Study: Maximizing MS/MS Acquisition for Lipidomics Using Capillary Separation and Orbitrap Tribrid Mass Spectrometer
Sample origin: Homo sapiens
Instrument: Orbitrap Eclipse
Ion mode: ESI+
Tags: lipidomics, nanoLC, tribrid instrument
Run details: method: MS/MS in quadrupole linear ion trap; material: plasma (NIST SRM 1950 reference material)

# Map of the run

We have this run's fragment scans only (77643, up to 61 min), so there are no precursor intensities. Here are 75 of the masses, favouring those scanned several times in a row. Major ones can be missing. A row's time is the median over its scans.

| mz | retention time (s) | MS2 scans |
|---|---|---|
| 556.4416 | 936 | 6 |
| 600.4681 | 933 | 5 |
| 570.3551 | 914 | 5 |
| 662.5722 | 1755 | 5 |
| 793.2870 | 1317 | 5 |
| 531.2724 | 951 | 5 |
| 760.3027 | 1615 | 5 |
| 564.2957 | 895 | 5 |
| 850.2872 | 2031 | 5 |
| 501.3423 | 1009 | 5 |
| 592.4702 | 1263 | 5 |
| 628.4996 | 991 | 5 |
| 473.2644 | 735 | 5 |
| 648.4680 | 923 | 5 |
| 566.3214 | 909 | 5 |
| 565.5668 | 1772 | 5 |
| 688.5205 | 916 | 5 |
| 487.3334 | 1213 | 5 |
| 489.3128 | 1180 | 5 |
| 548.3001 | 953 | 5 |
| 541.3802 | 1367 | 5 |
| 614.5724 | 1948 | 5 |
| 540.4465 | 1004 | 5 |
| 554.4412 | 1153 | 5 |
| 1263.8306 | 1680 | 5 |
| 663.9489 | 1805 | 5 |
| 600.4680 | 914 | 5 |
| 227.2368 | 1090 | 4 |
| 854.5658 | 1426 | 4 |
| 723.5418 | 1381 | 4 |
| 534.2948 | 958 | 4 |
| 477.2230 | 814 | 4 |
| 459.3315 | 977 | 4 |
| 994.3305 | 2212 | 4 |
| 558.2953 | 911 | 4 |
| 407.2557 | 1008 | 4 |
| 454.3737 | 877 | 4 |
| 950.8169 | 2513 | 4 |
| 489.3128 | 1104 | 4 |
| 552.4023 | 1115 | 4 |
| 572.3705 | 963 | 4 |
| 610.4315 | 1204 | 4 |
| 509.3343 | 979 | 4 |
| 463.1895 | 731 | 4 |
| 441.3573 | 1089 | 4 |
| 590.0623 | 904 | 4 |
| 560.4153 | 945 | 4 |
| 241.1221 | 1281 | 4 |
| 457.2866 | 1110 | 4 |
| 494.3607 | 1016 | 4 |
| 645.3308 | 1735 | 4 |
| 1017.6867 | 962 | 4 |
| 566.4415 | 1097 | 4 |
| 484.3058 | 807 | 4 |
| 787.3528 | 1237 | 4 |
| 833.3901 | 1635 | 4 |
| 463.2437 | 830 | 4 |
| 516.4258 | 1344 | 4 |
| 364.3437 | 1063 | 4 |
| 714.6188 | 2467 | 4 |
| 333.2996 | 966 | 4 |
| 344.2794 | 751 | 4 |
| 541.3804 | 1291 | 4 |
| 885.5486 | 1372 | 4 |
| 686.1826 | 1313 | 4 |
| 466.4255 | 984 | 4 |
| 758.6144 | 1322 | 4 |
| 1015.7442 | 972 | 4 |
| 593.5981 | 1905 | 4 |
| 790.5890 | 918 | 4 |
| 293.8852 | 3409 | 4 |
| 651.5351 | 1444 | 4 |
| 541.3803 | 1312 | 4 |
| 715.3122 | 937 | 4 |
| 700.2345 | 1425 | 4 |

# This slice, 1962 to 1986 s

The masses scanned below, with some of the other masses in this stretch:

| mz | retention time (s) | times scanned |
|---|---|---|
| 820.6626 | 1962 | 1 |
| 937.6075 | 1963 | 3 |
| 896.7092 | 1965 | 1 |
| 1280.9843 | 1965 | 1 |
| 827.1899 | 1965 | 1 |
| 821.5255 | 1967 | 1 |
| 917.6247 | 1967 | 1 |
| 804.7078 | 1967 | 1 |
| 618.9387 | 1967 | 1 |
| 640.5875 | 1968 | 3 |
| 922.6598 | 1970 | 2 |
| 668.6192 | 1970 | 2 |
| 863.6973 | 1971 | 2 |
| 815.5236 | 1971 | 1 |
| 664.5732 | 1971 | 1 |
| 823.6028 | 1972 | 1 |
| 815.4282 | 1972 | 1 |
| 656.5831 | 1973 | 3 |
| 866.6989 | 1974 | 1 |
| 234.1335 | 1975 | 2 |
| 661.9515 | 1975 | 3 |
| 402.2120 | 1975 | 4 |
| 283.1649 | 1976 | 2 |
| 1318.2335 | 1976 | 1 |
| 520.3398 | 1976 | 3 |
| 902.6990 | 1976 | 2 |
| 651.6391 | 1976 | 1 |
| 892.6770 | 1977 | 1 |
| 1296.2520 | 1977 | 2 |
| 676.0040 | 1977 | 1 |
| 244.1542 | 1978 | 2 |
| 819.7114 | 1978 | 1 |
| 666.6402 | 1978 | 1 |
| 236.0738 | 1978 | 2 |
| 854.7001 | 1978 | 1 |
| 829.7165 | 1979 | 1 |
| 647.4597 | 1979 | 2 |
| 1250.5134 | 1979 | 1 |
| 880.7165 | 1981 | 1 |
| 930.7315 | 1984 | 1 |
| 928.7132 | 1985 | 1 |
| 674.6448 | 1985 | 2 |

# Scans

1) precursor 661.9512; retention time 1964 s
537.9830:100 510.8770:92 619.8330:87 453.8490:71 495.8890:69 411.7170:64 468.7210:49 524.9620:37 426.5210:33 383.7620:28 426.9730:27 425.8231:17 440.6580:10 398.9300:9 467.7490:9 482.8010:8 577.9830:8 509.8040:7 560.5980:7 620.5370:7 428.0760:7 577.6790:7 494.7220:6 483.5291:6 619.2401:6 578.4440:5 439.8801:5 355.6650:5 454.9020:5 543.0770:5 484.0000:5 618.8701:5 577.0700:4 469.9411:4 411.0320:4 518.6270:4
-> Likely inorganic or metal-containing ion. (p = 0.65)

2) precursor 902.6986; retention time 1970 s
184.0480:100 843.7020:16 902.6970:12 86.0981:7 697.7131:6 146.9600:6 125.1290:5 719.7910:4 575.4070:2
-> Probably PC O-44:4, C52H98NO7P, as [M+Na]+. Another ion of the same compound would help confirm this. (p = 0.86)

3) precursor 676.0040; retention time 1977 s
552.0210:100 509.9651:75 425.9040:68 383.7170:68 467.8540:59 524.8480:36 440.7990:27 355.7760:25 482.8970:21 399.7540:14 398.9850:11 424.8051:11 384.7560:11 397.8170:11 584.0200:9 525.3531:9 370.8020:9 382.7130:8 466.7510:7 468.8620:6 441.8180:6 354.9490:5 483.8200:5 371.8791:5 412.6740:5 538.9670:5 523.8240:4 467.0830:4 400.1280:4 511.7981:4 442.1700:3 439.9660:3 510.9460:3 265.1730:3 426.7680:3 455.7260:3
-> Likely inorganic or metal-containing ion. (p = 0.65)

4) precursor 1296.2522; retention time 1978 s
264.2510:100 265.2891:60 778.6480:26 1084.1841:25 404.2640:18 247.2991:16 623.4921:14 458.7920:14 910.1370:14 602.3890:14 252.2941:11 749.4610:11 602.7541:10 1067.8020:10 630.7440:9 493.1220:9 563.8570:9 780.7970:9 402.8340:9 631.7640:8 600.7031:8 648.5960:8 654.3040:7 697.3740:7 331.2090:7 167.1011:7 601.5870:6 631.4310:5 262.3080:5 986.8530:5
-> Ion formula probably C84H163N2O6+. Another ion of the same compound would help confirm this. Some main peaks are unassigned, so the spectrum may be mixed.

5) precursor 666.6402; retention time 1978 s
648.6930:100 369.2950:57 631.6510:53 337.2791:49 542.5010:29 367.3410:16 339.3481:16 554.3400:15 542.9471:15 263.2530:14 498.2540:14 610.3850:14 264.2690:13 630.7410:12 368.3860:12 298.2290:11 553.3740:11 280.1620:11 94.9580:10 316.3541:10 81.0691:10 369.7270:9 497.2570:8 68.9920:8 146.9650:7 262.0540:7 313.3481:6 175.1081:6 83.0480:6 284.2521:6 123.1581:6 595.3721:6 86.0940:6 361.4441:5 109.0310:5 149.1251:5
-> Ion formula probably C42H84NO4+. Some main peaks are unassigned, so the spectrum may be mixed.

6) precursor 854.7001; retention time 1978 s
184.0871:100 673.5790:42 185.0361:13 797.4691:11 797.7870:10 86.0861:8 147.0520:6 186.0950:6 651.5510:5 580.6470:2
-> Ion formula probably C50H97NO7P+. This scan alone may not settle the call. (p = 0.72)

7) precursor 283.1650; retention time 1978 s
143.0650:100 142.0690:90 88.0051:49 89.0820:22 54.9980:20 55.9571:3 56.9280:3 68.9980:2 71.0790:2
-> Ion formula probably C14H23N2O4+. This scan alone may not settle the call. Some main peaks are unassigned, so the spectrum may be mixed.

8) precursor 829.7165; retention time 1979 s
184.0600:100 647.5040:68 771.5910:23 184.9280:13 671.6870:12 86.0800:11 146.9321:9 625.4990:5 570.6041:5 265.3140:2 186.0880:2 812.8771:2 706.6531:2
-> Ion formula probably C48H98N2O6P+.

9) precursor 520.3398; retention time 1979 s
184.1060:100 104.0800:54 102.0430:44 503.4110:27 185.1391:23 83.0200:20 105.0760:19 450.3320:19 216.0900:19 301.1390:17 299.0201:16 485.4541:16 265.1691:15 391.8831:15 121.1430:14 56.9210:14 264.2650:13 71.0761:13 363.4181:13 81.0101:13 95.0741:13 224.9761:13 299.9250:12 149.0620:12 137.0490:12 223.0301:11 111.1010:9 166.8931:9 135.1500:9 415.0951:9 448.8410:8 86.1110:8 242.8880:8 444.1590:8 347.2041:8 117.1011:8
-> The ion is C26H51NO7P+. This scan alone may not settle the call. Some main peaks are unassigned, so the spectrum may be mixed.

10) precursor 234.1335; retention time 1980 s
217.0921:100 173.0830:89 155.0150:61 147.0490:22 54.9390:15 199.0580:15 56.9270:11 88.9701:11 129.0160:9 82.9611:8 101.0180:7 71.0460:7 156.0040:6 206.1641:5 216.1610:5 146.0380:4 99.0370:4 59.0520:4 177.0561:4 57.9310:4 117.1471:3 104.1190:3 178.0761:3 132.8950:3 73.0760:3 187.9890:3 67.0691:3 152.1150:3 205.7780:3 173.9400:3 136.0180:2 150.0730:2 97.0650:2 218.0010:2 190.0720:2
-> Ion formula probably C10H20NO5+. Some main peaks are unassigned, so the spectrum may be mixed.

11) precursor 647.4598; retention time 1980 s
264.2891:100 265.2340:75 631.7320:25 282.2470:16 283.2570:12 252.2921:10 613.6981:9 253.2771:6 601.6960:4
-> Ion formula probably C42H64O3P+. This scan alone may not settle the call. Some main peaks are unassigned, so the spectrum may be mixed.

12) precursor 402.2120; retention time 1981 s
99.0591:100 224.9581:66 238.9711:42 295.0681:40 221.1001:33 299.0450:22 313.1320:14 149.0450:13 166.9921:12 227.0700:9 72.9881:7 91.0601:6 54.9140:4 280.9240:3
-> Likely siloxane background ion. This scan alone may not settle the call. (p = 0.93)

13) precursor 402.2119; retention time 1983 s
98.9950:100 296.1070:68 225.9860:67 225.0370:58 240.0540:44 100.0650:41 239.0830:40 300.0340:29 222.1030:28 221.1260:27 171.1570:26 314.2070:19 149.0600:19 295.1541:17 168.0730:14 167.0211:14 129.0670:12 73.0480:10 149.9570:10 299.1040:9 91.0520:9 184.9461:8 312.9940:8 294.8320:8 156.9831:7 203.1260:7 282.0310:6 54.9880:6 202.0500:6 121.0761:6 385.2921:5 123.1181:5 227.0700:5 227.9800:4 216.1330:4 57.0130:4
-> Likely siloxane background ion. This scan alone may not settle the call. (p = 0.93)

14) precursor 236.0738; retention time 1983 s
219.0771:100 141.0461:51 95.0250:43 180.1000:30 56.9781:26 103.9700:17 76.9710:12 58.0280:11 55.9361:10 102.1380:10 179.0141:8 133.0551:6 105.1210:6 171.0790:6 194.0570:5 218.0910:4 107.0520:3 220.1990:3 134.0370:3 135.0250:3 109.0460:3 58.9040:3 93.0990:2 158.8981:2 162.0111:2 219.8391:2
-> The ion is C12H14NO2S+. This scan alone may not settle the call. Some main peaks are unassigned, so the spectrum may be mixed.

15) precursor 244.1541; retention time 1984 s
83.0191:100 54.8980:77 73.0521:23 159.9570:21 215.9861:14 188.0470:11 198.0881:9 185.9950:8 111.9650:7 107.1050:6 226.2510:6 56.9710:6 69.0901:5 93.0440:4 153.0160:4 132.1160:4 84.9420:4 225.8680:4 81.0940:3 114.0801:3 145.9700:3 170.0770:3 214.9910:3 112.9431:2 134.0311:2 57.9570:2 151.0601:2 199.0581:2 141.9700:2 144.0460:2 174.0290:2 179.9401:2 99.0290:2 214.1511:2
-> Ion formula probably C12H22NO4+. Some main peaks are unassigned, so the spectrum may be mixed.

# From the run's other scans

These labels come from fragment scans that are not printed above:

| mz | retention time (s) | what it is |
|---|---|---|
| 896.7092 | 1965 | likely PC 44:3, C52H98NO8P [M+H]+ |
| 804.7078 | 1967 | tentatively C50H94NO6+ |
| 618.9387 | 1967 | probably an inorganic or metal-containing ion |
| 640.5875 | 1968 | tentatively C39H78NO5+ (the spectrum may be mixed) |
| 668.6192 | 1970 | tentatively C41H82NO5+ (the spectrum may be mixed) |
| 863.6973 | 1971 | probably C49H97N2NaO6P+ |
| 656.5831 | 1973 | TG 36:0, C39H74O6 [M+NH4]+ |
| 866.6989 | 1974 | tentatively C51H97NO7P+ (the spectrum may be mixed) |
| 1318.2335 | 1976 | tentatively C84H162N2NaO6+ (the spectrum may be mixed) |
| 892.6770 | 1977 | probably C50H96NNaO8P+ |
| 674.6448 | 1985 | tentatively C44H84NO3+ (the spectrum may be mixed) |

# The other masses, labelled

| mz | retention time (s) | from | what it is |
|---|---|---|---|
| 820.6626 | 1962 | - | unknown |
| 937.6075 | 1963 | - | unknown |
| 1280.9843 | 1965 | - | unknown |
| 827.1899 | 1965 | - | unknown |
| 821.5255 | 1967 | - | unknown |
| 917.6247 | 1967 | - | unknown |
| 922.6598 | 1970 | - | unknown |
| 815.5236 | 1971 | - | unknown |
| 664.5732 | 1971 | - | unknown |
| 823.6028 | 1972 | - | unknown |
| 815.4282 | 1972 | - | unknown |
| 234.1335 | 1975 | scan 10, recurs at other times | tentatively C10H20NO5+ (the spectrum may be mixed) (perhaps background, or a peak's tail) |
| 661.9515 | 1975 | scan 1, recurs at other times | probably an inorganic or metal-containing ion (perhaps background, or a peak's tail) |
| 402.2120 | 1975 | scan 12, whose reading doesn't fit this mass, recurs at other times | unknown (perhaps background, or a peak's tail) |
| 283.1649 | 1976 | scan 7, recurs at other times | tentatively C14H23N2O4+ (the spectrum may be mixed) (perhaps background, or a peak's tail) |
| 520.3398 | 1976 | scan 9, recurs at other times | probably C26H51NO7P+ (the spectrum may be mixed) (perhaps background, or a peak's tail) |
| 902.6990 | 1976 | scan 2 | likely PC O-44:4, C52H98NO7P [M+Na]+ |
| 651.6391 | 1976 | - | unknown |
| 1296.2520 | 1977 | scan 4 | tentatively C84H163N2O6+ (the spectrum may be mixed) |
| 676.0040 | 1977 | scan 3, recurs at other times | probably an inorganic or metal-containing ion (perhaps background, or a peak's tail) |
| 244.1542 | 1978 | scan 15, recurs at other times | tentatively C12H22NO4+ (the spectrum may be mixed) (perhaps background, or a peak's tail) |
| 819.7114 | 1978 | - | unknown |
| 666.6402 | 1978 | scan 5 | tentatively C42H84NO4+ (the spectrum may be mixed) |
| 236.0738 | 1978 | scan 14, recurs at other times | probably C12H14NO2S+ (the spectrum may be mixed) (perhaps background, or a peak's tail) |
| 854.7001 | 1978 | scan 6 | tentatively C50H97NO7P+ |
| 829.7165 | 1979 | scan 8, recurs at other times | tentatively C48H98N2O6P+ (perhaps background, or a peak's tail) |
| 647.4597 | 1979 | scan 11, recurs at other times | tentatively C42H64O3P+ (the spectrum may be mixed) (perhaps background, or a peak's tail) |
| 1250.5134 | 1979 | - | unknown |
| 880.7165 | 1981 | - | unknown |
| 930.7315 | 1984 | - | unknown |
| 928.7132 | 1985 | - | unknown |